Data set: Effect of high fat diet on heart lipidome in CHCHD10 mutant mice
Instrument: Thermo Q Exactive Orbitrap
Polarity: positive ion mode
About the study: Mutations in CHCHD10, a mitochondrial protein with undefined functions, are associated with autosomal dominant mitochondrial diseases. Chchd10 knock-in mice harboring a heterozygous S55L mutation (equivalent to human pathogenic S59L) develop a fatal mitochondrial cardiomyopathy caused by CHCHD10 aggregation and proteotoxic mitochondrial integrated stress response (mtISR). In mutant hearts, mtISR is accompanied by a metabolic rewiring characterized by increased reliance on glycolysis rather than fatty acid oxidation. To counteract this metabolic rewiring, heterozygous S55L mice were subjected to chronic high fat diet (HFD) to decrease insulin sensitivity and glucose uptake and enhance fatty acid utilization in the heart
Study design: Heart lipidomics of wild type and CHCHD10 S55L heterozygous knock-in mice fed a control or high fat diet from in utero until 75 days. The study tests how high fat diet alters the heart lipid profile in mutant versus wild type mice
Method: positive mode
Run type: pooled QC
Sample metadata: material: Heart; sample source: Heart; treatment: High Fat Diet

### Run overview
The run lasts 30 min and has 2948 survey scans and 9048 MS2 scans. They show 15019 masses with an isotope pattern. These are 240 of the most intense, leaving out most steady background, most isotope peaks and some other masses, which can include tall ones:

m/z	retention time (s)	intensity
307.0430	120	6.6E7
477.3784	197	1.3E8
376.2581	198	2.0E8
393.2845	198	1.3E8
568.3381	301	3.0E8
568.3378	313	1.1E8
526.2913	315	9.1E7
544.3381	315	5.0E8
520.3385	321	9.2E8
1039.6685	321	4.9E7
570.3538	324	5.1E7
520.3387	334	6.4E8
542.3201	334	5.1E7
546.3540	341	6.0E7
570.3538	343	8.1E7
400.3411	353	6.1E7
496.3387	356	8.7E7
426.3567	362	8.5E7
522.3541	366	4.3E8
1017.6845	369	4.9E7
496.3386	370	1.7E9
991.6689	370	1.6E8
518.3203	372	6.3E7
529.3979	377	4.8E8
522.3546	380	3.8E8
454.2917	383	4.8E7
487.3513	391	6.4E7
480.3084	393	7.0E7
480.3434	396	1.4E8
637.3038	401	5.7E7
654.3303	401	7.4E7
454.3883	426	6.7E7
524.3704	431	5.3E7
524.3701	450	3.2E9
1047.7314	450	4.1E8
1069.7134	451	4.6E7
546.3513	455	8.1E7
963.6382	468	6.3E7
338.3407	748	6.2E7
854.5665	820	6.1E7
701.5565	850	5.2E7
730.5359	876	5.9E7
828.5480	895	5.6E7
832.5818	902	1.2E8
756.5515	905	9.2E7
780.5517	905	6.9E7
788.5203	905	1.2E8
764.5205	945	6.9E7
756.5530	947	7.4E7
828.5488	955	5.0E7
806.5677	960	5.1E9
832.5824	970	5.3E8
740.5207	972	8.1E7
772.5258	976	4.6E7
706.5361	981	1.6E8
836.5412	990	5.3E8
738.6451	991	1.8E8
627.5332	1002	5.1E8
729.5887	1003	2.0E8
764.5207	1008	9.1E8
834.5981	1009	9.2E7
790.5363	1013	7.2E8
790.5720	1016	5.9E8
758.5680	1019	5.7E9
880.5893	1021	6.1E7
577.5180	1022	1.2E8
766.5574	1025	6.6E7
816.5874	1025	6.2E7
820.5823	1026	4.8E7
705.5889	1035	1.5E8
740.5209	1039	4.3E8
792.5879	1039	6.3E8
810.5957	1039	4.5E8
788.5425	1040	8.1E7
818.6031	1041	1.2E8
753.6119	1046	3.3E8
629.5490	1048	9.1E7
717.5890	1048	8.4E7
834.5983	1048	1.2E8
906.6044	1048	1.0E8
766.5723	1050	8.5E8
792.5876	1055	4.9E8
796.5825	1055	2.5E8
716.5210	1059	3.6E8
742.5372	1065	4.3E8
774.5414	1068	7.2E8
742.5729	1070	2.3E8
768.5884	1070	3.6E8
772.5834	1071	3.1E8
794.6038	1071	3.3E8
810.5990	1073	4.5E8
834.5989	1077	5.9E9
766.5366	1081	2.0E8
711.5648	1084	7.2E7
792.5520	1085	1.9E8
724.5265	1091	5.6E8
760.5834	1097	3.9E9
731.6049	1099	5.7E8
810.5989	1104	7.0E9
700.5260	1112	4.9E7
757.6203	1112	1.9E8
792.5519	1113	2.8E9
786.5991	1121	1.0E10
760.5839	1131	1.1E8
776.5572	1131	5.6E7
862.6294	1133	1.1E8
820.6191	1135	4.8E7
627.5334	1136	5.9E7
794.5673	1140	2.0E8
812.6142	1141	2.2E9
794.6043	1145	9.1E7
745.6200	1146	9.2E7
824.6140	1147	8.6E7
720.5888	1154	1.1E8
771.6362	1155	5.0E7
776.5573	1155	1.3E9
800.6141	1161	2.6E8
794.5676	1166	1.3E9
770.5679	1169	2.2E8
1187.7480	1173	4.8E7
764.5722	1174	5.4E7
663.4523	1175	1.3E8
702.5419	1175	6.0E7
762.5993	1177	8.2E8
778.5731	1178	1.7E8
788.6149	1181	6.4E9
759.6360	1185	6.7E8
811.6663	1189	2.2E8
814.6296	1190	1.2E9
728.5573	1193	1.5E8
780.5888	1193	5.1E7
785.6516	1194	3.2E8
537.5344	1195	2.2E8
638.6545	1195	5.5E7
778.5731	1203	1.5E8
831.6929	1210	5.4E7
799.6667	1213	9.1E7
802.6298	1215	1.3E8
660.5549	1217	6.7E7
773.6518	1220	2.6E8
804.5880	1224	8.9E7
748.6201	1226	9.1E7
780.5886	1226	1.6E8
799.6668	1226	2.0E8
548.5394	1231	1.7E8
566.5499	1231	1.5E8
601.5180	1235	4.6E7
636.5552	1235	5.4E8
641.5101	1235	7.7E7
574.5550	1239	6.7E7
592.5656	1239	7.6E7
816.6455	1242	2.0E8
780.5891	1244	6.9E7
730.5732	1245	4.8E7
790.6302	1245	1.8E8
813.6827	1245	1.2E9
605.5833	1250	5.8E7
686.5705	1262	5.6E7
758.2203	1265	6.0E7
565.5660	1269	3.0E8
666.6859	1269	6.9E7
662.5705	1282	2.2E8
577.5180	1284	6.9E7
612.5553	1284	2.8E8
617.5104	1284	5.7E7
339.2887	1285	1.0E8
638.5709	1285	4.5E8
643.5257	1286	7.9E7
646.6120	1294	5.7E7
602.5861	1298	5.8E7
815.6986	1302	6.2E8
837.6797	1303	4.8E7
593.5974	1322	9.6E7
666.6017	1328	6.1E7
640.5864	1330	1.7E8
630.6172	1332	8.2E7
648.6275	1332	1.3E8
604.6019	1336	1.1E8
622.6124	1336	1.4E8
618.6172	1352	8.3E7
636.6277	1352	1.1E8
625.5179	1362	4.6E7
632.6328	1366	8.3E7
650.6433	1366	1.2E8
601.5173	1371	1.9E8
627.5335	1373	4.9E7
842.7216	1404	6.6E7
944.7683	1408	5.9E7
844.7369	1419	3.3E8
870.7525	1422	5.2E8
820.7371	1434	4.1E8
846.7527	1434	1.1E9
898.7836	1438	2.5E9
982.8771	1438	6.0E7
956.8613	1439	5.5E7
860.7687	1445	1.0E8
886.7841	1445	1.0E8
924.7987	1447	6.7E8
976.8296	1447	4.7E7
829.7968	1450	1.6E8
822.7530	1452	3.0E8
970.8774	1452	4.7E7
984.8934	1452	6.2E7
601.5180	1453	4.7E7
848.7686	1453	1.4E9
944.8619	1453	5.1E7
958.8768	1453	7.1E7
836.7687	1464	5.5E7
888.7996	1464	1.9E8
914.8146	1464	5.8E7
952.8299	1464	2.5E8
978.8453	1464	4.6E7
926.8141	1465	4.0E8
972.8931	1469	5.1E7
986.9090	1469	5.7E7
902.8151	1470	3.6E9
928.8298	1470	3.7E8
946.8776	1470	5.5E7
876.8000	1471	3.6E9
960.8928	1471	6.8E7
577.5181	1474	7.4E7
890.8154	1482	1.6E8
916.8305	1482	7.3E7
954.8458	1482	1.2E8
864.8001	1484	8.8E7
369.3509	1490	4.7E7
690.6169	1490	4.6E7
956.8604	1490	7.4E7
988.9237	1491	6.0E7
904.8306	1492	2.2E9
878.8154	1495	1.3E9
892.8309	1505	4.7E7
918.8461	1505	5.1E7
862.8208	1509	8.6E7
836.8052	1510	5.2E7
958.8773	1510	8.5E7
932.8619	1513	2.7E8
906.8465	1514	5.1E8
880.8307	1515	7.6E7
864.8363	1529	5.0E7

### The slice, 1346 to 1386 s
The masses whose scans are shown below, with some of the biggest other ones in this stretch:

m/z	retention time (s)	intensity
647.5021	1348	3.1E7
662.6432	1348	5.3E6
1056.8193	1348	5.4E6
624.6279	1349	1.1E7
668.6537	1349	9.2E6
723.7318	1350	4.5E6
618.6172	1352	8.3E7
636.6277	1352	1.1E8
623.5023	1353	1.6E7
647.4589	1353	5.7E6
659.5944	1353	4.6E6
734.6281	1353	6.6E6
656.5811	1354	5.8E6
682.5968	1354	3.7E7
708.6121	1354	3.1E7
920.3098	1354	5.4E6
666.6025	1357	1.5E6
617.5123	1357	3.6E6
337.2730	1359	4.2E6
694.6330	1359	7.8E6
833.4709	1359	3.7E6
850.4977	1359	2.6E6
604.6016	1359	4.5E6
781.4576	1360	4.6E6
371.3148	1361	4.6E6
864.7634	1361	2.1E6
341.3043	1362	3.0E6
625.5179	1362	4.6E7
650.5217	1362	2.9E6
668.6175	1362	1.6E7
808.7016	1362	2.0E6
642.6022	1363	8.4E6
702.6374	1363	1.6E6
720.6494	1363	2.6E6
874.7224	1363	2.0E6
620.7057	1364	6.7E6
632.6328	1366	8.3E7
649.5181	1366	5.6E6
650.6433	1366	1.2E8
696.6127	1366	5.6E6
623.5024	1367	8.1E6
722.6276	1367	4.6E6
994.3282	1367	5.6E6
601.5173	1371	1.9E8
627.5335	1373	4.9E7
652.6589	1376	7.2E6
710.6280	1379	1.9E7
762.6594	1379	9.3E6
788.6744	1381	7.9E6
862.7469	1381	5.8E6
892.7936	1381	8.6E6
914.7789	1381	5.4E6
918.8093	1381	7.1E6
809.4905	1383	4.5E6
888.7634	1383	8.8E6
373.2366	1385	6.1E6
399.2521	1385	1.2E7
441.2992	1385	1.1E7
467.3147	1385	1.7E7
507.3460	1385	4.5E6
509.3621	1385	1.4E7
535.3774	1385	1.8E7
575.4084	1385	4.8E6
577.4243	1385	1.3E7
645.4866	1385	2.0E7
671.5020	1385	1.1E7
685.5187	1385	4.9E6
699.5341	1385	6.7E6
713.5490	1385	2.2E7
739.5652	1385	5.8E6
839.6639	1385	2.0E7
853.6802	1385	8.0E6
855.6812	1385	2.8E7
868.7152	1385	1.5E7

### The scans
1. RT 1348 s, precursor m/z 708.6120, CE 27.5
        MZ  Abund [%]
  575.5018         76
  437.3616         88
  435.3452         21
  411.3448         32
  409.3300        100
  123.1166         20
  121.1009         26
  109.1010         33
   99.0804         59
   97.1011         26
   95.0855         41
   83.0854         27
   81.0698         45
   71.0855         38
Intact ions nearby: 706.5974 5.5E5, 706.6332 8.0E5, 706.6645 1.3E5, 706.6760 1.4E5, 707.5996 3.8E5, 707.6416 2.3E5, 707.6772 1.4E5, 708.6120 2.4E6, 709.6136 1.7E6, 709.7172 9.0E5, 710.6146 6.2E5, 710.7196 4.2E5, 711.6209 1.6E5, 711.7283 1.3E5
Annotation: Ion formula C43H82NO6+; adduct and structure open. Likely class: Glycerolipids.
Annotated peaks:
  575.5018: C37H67O4+ (C6H15NO2 lost)
  437.3616: C27H49O4+
  435.3452: C27H47O4+
  411.3448: C25H47O4+
  409.3300: C25H45O4+
  123.1166: C9H15+
  121.1009: C9H13+
  109.1010: C8H13+
  99.0804: C6H11O+
  97.1011: C7H13+
  95.0855: C7H11+
  83.0854: C6H11+
  81.0698: C6H9+
  71.0855: C5H11+

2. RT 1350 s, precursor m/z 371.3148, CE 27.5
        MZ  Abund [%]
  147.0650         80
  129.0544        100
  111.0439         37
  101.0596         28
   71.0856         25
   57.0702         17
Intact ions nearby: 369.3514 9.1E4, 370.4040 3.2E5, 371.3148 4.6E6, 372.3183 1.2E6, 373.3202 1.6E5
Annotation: [M+H]+ of Di(2-ethylhexyl) adipate (C22H42O4); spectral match. CCCCC(CC)COC(=O)CCCCC(=O)OCC(CC)CCCC. Compound class: Fatty Acyls.
Annotated peaks:
  147.0650: C6H11O4+
  129.0544: C6H9O3+
  111.0439: C6H7O2+
  101.0596: C5H9O2+
  71.0856: C5H11+
  57.0702: C4H9+ (*CCCC)

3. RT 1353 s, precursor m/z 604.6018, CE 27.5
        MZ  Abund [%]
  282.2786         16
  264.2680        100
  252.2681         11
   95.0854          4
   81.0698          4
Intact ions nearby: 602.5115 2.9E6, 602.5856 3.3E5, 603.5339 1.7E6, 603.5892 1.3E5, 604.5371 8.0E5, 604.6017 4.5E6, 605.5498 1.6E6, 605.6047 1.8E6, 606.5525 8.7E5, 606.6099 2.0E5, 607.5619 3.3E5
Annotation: Cer 18:1;O2/22:0, C40H79NO3, [M+H-H2O]+; ceramide by its class-specific fragments.
Annotated peaks:
  282.2786: C18H36NO+
  264.2680: C18H34N+
  252.2681: C17H34N+
  95.0854: C7H11+

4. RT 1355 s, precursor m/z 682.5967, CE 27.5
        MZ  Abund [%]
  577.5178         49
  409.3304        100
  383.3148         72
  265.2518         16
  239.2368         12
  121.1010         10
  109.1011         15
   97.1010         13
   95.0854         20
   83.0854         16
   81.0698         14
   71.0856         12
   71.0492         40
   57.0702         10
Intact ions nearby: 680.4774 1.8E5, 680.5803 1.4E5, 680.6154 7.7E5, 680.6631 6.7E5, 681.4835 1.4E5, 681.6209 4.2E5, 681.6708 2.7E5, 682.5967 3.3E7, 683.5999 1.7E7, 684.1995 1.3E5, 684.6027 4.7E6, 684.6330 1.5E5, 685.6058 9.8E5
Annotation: C41H80NO6+; most likely C41H76O6 as [M+NH4]+. No structure assigned. Likely class: Glycerolipids.
Annotated peaks:
  577.5178: C37H69O4+ (C4H11NO2 lost)
  409.3304: C25H45O4+
  383.3148: C23H43O4+
  265.2518: C18H33O+
  239.2368: C16H31O+
  121.1010: C9H13+
  109.1011: C8H13+
  97.1010: C7H13+
  95.0854: C7H11+
  83.0854: C6H11+
  81.0698: C6H9+
  71.0856: C5H11+
  71.0492: C4H7O+
  57.0702: C4H9+

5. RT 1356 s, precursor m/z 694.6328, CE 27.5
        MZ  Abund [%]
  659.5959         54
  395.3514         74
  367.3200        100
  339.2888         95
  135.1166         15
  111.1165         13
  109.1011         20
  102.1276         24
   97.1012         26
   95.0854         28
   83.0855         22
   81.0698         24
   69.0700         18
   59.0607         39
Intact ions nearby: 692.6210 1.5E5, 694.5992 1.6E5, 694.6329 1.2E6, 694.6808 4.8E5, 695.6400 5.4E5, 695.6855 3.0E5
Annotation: Ion formula C43H84NO5+; adduct and structure open. Likely class: Glycerolipids.
Annotated peaks:
  659.5959: C43H79O4+ (H2O + NH3 lost)
  395.3514: C25H47O3+
  367.3200: C23H43O3+
  339.2888: C21H39O3+
  135.1166: C10H15+
  111.1165: C8H15+
  109.1011: C8H13+
  97.1012: C7H13+
  95.0854: C7H11+
  83.0855: C6H11+
  81.0698: C6H9+
  69.0700: C5H9+

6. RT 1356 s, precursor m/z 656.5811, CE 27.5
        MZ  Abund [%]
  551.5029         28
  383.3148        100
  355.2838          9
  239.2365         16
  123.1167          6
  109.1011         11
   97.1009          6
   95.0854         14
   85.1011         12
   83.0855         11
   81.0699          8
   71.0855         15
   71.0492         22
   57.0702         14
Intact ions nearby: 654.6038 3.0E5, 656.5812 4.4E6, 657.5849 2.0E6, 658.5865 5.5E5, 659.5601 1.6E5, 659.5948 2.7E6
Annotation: C39H78NO6+; most likely C39H74O6 as [M+NH4]+. No structure assigned. Likely class: Glycerolipids.
Annotated peaks:
  551.5029: C35H67O4+ (C4H11NO2 lost)
  383.3148: C23H43O4+
  355.2838: C21H39O4+
  239.2365: C16H31O+
  123.1167: C9H15+
  109.1011: C8H13+
  97.1009: C7H13+
  95.0854: C7H11+
  85.1011: C6H13+
  83.0855: C6H11+
  81.0699: C6H9+
  71.0855: C5H11+
  71.0492: C4H7O+
  57.0702: C4H9+

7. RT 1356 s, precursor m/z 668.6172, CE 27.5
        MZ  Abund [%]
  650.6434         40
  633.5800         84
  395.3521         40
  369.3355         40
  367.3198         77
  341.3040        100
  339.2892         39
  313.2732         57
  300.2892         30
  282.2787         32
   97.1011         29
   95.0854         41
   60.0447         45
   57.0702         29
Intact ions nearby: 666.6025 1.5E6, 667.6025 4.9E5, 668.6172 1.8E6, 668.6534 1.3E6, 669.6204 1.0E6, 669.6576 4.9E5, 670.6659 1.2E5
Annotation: Ion formula C41H82NO5+; adduct and structure open. Likely class: Glycerolipids.
Annotated peaks:
  633.5800: C41H77O4+ (H2O + NH3 lost)
  395.3521: C25H47O3+
  369.3355: C23H45O3+
  367.3198: C23H43O3+
  341.3040: C21H41O3+
  339.2892: C21H39O3+
  313.2732: C19H37O3+
  300.2892: C18H38NO2+
  282.2787: C18H36NO+
  97.1011: C7H13+
  95.0854: C7H11+
  57.0702: C4H9+

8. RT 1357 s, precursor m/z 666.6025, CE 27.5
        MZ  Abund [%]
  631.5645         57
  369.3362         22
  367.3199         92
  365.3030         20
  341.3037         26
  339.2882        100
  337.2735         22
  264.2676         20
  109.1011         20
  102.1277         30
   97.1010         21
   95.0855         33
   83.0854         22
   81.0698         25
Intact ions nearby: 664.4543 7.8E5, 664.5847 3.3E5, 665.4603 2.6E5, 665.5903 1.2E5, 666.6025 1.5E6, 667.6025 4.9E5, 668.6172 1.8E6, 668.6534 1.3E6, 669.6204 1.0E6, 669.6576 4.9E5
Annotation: Ion formula C41H80NO5+; adduct and structure open. Likely class: Glycerolipids.
Annotated peaks:
  631.5645: C41H75O4+ (H2O + NH3 lost)
  369.3362: C23H45O3+
  367.3199: C23H43O3+
  341.3037: C21H41O3+
  339.2882: C21H39O3+
  337.2735: C21H37O3+
  264.2676: C18H34N+
  109.1011: C8H13+
  97.1010: C7H13+
  95.0855: C7H11+
  83.0854: C6H11+
  81.0698: C6H9+

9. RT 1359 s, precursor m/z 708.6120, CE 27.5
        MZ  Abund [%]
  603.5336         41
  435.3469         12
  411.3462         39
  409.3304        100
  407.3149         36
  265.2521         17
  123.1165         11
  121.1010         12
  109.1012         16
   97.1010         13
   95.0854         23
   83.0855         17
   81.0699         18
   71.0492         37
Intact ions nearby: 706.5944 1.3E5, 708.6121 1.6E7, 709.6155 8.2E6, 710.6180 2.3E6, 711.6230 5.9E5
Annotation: Level 3: TG 40:2 | C43H78O6 | [M+NH4]+.
Annotated peaks:
  603.5336: C39H71O4+ (C4H11NO2 lost)
  435.3469: C27H47O4+
  411.3462: C25H47O4+
  409.3304: C25H45O4+
  407.3149: C25H43O4+
  265.2521: C18H33O+
  123.1165: C9H15+
  121.1010: C9H13+
  109.1012: C8H13+
  97.1010: C7H13+
  95.0854: C7H11+
  83.0855: C6H11+
  81.0699: C6H9+
  71.0492: C4H7O+

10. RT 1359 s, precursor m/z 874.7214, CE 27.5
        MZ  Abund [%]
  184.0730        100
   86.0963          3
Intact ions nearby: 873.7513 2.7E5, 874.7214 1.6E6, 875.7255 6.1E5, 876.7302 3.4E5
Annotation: C50H101NO8P+; most likely C50H100NO8P as [M+H]+. No structure assigned. Likely class: Glycerophospholipids.

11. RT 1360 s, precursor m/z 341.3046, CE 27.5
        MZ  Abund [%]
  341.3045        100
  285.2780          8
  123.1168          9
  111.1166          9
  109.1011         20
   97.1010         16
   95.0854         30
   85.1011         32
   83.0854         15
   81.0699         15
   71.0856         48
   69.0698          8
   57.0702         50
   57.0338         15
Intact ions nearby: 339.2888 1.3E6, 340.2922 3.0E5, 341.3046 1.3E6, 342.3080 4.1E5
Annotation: Ion formula C21H41O3+; adduct and structure open. Likely class: Glycerolipids. May be an in-source fragment.
Annotated peaks:
  341.3045: precursor
  285.2780: C18H37O2+ (C3H4O lost)
  123.1168: C9H15+
  111.1166: C8H15+
  109.1011: C8H13+
  97.1010: C7H13+
  95.0854: C7H11+
  85.1011: C6H13+
  83.0854: C6H11+
  81.0699: C6H9+
  71.0856: C5H11+
  69.0698: C5H9+
  57.0702: C4H9+
  57.0338: C3H5O+

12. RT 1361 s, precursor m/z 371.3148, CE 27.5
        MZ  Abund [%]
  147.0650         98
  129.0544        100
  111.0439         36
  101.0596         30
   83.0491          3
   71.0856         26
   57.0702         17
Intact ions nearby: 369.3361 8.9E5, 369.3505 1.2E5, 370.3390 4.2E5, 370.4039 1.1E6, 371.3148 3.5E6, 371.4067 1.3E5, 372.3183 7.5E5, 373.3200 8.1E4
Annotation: [M+H]+ of Di(2-ethylhexyl) adipate (C22H42O4); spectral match. CCCCC(CC)COC(=O)CCCCC(=O)OCC(CC)CCCC. Class: Fatty Acyls.
Annotated peaks:
  147.0650: C6H11O4+
  129.0544: C6H9O3+
  111.0439: C6H7O2+
  101.0596: C5H9O2+
  71.0856: C5H11+
  57.0702: C4H9+ (*CCCC)

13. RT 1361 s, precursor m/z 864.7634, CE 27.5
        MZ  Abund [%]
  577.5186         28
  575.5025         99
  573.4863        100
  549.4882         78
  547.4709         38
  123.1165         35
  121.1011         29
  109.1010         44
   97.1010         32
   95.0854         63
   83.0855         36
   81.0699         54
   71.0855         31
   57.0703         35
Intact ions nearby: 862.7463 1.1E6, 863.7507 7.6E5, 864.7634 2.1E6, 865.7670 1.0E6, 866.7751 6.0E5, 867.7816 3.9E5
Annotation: Ion formula C53H102NO7+; adduct and structure open. Likely class: Glycerolipids.
Annotated peaks:
  577.5186: C37H69O4+
  575.5025: C37H67O4+
  549.4882: C35H65O4+
  547.4709: C35H63O4+
  123.1165: C9H15+
  121.1011: C9H13+
  109.1010: C8H13+
  97.1010: C7H13+
  95.0854: C7H11+
  83.0855: C6H11+
  81.0699: C6H9+
  71.0855: C5H11+
  57.0703: C4H9+

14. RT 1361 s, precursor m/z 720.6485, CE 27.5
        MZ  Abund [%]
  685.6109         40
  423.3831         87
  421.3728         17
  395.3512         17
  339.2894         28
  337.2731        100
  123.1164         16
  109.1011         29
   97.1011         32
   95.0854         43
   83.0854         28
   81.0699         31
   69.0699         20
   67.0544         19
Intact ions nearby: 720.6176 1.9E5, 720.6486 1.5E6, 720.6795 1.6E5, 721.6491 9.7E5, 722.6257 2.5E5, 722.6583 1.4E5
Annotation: Ion formula C45H86NO5+; adduct and structure open. Likely class: Glycerolipids.
Annotated peaks:
  685.6109: C45H81O4+ (H2O + NH3 lost)
  423.3831: C27H51O3+
  395.3512: C25H47O3+
  339.2894: C21H39O3+
  337.2731: C21H37O3+
  123.1164: C9H15+
  109.1011: C8H13+
  97.1011: C7H13+
  95.0854: C7H11+
  83.0854: C6H11+
  81.0699: C6H9+
  69.0699: C5H9+
  67.0544: C5H7+

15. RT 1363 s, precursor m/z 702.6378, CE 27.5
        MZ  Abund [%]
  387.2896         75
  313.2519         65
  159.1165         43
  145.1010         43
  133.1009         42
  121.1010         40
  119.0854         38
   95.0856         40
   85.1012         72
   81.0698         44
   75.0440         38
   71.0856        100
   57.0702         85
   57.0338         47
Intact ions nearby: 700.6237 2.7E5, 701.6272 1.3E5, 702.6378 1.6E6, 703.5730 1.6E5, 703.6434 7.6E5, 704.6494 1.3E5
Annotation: Ion formula C45H84NO4+; adduct and structure open. Another ion of the same compound would help confirm this.
Annotated peaks:
  313.2519: C22H33O+
  159.1165: C12H15+
  145.1010: C11H13+
  133.1009: C10H13+
  121.1010: C9H13+
  119.0854: C9H11+
  95.0856: C7H11+
  85.1012: C6H13+
  81.0698: C6H9+
  75.0440: C3H7O2+
  71.0856: C5H11+
  57.0702: C4H9+
  57.0338: C3H5O+

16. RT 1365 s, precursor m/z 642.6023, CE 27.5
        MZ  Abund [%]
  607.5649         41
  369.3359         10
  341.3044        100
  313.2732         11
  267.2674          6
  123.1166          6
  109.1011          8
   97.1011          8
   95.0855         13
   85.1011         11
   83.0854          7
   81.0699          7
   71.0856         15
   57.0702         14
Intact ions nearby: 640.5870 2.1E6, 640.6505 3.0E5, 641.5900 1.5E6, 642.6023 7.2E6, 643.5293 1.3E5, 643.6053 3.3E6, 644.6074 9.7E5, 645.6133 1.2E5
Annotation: diacylglycerol; DG 18:0_18:0; C39H76O5; [M+NH4]+.
Annotated peaks:
  607.5649: C39H75O4+ (H2O + NH3 lost)
  369.3359: C23H45O3+
  341.3044: C21H41O3+
  313.2732: C19H37O3+
  267.2674: C18H35O+
  123.1166: C9H15+
  109.1011: C8H13+
  97.1011: C7H13+
  95.0855: C7H11+
  85.1011: C6H13+
  83.0854: C6H11+
  81.0699: C6H9+
  71.0856: C5H11+
  57.0702: C4H9+

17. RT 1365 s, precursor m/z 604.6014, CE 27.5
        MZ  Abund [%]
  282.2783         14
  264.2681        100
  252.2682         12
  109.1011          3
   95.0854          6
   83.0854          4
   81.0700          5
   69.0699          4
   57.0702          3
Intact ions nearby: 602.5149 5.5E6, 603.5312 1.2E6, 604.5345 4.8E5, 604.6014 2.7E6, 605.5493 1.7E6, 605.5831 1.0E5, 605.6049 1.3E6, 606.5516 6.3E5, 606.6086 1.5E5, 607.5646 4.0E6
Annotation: Level 3: Cer 18:1;O2/22:0 | C40H79NO3 | [M+H-H2O]+.
Annotated peaks:
  282.2783: C18H36NO+
  264.2681: C18H34N+
  252.2682: C17H34N+
  95.0854: C7H11+
  81.0700: C6H9+

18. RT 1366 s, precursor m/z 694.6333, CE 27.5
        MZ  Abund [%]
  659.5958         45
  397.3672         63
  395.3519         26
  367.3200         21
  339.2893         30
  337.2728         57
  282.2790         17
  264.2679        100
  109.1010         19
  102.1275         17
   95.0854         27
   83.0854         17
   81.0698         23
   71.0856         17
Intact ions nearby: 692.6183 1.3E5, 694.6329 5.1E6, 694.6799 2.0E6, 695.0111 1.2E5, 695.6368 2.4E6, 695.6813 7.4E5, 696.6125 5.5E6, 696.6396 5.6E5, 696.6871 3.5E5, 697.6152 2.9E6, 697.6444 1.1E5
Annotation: Ion formula C43H84NO5+; adduct and structure open. Likely class: Glycerolipids.
Annotated peaks:
  659.5958: C43H79O4+ (H2O + NH3 lost)
  397.3672: C25H49O3+
  395.3519: C25H47O3+
  367.3200: C23H43O3+
  339.2893: C21H39O3+
  337.2728: C21H37O3+
  282.2790: C18H36NO+
  264.2679: C18H34N+
  109.1010: C8H13+
  95.0854: C7H11+
  83.0854: C6H11+
  81.0698: C6H9+
  71.0856: C5H11+

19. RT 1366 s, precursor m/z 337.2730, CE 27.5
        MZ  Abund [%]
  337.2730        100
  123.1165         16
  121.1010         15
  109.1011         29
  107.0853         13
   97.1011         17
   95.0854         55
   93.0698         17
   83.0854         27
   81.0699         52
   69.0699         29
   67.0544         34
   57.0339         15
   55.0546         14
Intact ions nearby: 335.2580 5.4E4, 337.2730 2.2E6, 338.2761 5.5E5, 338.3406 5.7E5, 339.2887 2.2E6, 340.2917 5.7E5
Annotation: Ion formula C21H37O3+; adduct and structure open.
Annotated peaks:
  337.2730: precursor
  123.1165: C9H15+
  121.1010: C9H13+
  109.1011: C8H13+
  107.0853: C8H11+
  97.1011: C7H13+
  95.0854: C7H11+
  93.0698: C7H9+
  83.0854: C6H11+
  81.0699: C6H9+
  69.0699: C5H9+
  67.0544: C5H7+
  57.0339: C3H5O+
  55.0546: C4H7+

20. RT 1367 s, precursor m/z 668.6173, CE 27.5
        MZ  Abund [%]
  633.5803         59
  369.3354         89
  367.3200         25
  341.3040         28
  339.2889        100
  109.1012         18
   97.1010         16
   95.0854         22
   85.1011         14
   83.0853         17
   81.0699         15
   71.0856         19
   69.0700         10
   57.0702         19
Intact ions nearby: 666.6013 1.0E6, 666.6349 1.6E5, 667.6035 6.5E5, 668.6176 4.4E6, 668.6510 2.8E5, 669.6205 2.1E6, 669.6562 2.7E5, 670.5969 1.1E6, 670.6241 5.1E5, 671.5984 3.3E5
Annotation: Fragments are those of a diacylglycerol. Mass fits DG 18:1_20:0, C41H78O5, as [M+NH4]+.
Annotated peaks:
  633.5803: C41H77O4+ (H2O + NH3 lost)
  369.3354: C23H45O3+
  367.3200: C23H43O3+
  341.3040: C21H41O3+
  339.2889: C21H39O3+
  109.1012: C8H13+
  97.1010: C7H13+
  95.0854: C7H11+
  85.1011: C6H13+
  83.0853: C6H11+
  81.0699: C6H9+
  71.0856: C5H11+
  69.0700: C5H9+
  57.0702: C4H9+

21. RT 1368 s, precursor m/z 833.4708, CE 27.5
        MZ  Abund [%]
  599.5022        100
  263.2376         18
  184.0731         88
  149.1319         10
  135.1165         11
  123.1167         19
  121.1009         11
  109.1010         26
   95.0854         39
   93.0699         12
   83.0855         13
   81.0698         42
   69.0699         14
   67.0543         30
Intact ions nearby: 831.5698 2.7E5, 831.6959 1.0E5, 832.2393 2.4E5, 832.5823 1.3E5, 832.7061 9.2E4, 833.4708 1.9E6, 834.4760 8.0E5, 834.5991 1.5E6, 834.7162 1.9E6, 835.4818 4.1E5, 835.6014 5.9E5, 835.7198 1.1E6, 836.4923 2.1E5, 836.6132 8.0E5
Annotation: By mass alone: 149.1319 C11H17+, 135.1165 C10H15+, 123.1167 C9H15+, 121.1009 C9H13+, 109.1010 C8H13+, 95.0854 C7H11+, 93.0699 C7H9+, 83.0855 C6H11+, 81.0698 C6H9+, 69.0699 C5H9+, 67.0543 C5H7+. Formula: undetermined. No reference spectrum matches.

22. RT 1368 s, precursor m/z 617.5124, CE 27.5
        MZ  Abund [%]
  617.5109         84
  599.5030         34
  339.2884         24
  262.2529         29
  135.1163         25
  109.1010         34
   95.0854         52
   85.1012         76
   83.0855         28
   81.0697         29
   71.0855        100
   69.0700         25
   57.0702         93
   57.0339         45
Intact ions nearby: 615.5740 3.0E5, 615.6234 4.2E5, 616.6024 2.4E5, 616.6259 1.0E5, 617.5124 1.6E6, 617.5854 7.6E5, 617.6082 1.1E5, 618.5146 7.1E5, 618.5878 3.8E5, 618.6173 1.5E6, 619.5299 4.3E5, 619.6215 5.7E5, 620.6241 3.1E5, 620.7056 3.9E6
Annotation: Ion formula C37H70NaO5+; adduct and structure open. Likely class: Glycerolipids.
Annotated peaks:
  617.5109: precursor
  339.2884: C21H39O3+
  135.1163: C10H15+
  109.1010: C8H13+
  95.0854: C7H11+
  85.1012: C6H13+
  83.0855: C6H11+
  81.0697: C6H9+
  71.0855: C5H11+
  69.0700: C5H9+
  57.0702: C4H9+
  57.0339: C3H5O+

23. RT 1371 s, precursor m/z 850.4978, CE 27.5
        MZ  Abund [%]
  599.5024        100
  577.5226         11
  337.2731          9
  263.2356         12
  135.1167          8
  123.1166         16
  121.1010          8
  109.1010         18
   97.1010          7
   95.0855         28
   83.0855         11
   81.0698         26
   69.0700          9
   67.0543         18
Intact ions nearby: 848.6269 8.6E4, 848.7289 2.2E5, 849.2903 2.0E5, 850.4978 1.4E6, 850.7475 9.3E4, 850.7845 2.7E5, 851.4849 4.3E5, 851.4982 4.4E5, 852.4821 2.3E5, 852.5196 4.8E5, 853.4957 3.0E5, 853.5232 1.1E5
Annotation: By mass alone: 135.1167 C10H15+, 123.1166 C9H15+, 121.1010 C9H13+, 109.1010 C8H13+, 97.1010 C7H13+, 95.0855 C7H11+, 83.0855 C6H11+, 81.0698 C6H9+, 69.0700 C5H9+, 67.0543 C5H7+. Formula: undetermined. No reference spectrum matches.

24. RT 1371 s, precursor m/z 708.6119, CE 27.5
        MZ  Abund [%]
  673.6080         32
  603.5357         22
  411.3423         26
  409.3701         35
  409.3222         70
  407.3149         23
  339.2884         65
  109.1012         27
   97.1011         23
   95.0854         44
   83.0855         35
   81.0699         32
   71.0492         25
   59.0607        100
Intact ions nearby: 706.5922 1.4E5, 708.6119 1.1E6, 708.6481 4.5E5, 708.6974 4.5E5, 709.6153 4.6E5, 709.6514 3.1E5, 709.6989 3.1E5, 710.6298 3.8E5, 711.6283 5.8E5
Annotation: Ion formula C43H82NO6+; adduct and structure open. Likely class: Glycerolipids. This scan alone may not settle the call.
Annotated peaks:
  603.5357: C39H71O4+ (C4H11NO2 lost)
  407.3149: C25H43O4+
  339.2884: C21H39O3+
  109.1012: C8H13+
  97.1011: C7H13+
  95.0854: C7H11+
  83.0855: C6H11+
  81.0699: C6H9+
  71.0492: C4H7O+

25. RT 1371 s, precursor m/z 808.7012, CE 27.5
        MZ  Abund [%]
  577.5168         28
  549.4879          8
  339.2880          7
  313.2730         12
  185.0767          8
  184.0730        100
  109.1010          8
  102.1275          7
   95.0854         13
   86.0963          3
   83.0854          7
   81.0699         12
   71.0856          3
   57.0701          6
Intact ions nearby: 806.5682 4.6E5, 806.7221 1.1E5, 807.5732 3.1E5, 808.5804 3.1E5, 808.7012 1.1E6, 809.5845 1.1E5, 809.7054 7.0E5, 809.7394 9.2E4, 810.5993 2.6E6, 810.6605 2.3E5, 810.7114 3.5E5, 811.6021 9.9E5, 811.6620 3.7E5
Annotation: By mass alone: 109.1010 C8H13+, 102.1275 C6H16N+, 95.0854 C7H11+, 83.0854 C6H11+, 81.0699 C6H9+, 57.0701 C4H9+. Formula: undetermined. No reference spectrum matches.

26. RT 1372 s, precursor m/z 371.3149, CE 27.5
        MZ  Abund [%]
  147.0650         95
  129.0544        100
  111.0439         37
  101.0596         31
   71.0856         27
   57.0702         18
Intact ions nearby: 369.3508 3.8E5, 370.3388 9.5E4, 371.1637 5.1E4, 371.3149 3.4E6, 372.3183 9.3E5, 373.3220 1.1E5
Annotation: C22H42O4, seen as [M+H]+. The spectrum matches Di(2-ethylhexyl) adipate, CCCCC(CC)COC(=O)CCCCC(=O)OCC(CC)CCCC (MSI level 2). Class: Lipids and lipid-like molecules / Fatty Acyls.
Annotated peaks:
  147.0650: C6H11O4+
  129.0544: C6H9O3+
  111.0439: C6H7O2+
  101.0596: C5H9O2+
  71.0856: C5H11+
  57.0702: C4H9+ (*CCCC)

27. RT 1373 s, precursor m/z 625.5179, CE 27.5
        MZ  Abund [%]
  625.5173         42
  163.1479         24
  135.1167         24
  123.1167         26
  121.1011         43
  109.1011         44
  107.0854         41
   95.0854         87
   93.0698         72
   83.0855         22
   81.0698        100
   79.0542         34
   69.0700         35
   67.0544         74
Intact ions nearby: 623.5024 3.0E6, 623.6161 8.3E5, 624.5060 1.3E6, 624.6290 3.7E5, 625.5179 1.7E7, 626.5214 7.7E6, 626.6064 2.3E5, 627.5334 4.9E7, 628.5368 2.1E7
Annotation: C41H69O4+; most likely C41H70O5 as [M+H-H2O]+. No structure assigned. Likely class: Glycerolipids.
Annotated peaks:
  625.5173: precursor
  163.1479: C12H19+
  135.1167: C10H15+
  123.1167: C9H15+
  121.1011: C9H13+
  109.1011: C8H13+
  107.0854: C8H11+
  95.0854: C7H11+
  93.0698: C7H9+
  83.0855: C6H11+
  81.0698: C6H9+
  79.0542: C6H7+
  69.0700: C5H9+
  67.0544: C5H7+

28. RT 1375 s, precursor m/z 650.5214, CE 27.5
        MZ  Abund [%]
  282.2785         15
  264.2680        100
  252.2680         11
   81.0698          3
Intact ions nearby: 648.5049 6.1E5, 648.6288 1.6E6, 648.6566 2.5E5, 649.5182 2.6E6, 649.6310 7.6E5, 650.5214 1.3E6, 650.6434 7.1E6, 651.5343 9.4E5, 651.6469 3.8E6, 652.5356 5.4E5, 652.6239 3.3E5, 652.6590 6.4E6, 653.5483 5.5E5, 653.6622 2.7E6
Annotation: Tentative composition C43H69O4+. What was isolated is the M+1 isotope of that ion. The spectrum may be mixed.

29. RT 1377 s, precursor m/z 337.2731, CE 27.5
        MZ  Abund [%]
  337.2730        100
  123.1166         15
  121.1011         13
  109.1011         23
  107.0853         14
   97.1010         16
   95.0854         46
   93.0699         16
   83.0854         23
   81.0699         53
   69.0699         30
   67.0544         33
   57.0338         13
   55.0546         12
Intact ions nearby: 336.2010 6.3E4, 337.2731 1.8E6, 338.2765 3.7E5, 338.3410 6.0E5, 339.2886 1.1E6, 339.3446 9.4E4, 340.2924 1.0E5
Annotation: Ion formula C21H37O3+; adduct and structure open. May be an in-source fragment.
Annotated peaks:
  337.2730: precursor
  123.1166: C9H15+
  121.1011: C9H13+
  109.1011: C8H13+
  107.0853: C8H11+
  97.1010: C7H13+
  95.0854: C7H11+
  93.0699: C7H9+
  83.0854: C6H11+
  81.0699: C6H9+
  69.0699: C5H9+
  67.0544: C5H7+
  57.0338: C3H5O+
  55.0546: C4H7+

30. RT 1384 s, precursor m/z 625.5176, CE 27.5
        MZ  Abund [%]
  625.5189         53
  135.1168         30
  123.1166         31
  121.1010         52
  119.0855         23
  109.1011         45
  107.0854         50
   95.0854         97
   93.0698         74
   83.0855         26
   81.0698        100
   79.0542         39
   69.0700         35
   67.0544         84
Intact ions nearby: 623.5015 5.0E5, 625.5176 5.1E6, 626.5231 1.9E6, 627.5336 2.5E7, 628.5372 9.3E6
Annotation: Ion formula C41H69O4+; adduct and structure open. Likely class: Glycerolipids.
Annotated peaks:
  625.5189: precursor
  135.1168: C10H15+
  123.1166: C9H15+
  121.1010: C9H13+
  119.0855: C9H11+
  109.1011: C8H13+
  107.0854: C8H11+
  95.0854: C7H11+
  93.0698: C7H9+
  83.0855: C6H11+
  81.0698: C6H9+
  79.0542: C6H7+
  69.0700: C5H9+
  67.0544: C5H7+

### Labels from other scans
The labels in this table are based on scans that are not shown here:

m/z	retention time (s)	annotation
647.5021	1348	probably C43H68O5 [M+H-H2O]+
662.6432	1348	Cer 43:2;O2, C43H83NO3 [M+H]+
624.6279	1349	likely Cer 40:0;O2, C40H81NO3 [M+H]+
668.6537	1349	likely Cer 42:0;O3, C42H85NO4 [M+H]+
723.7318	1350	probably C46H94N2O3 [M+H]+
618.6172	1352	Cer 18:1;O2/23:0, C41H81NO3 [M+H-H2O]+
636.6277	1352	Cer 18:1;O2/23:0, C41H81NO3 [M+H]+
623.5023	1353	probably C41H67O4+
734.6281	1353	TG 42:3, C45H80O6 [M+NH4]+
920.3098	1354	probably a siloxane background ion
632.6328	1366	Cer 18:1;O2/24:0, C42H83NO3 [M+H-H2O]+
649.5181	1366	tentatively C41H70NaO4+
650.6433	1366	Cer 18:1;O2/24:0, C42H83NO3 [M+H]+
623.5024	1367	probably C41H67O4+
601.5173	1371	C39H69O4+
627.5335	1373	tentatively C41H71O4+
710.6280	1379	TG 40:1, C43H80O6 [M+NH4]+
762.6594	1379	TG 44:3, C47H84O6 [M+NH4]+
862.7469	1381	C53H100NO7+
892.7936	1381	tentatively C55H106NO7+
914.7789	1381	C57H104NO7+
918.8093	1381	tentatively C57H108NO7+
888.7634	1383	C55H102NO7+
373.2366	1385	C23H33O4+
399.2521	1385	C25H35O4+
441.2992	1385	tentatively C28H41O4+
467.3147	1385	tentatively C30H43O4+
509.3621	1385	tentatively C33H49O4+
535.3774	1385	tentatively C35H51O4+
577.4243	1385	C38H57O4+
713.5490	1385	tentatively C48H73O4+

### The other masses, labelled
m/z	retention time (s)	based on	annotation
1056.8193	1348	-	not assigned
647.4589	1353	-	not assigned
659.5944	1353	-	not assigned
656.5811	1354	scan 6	probably C39H74O6 [M+NH4]+
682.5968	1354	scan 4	probably C41H76O6 [M+NH4]+
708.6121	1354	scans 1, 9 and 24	TG 40:2, C43H78O6 [M+NH4]+
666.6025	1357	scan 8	C41H80NO5+
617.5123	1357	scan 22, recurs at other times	C37H70NaO5+ (perhaps background, or a peak's tail)
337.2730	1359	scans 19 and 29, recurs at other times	C21H37O3+ (perhaps background, or a peak's tail)
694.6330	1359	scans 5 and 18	C43H84NO5+
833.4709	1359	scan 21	not assigned
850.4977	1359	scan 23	not assigned
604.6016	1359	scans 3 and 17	Cer 18:1;O2/22:0, C40H79NO3 [M+H-H2O]+
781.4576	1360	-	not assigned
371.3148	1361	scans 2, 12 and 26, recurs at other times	putatively Di(2-ethylhexyl) adipate, C22H42O4 [M+H]+, usually a lab contaminant (perhaps background, or a peak's tail)
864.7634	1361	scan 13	C53H102NO7+
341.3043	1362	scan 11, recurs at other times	C21H41O3+ (perhaps background, or a peak's tail)
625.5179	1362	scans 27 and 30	probably C41H70O5 [M+H-H2O]+
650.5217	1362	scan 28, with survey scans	probably an isotope peak of 649.5181
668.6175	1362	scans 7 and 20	DG 18:1_20:0, C41H78O5 [M+NH4]+
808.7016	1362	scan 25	not assigned
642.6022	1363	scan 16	DG 18:0_18:0, C39H76O5 [M+NH4]+
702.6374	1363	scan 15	probably C45H84NO4+
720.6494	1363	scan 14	C45H86NO5+
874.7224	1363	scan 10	probably C50H100NO8P [M+H]+
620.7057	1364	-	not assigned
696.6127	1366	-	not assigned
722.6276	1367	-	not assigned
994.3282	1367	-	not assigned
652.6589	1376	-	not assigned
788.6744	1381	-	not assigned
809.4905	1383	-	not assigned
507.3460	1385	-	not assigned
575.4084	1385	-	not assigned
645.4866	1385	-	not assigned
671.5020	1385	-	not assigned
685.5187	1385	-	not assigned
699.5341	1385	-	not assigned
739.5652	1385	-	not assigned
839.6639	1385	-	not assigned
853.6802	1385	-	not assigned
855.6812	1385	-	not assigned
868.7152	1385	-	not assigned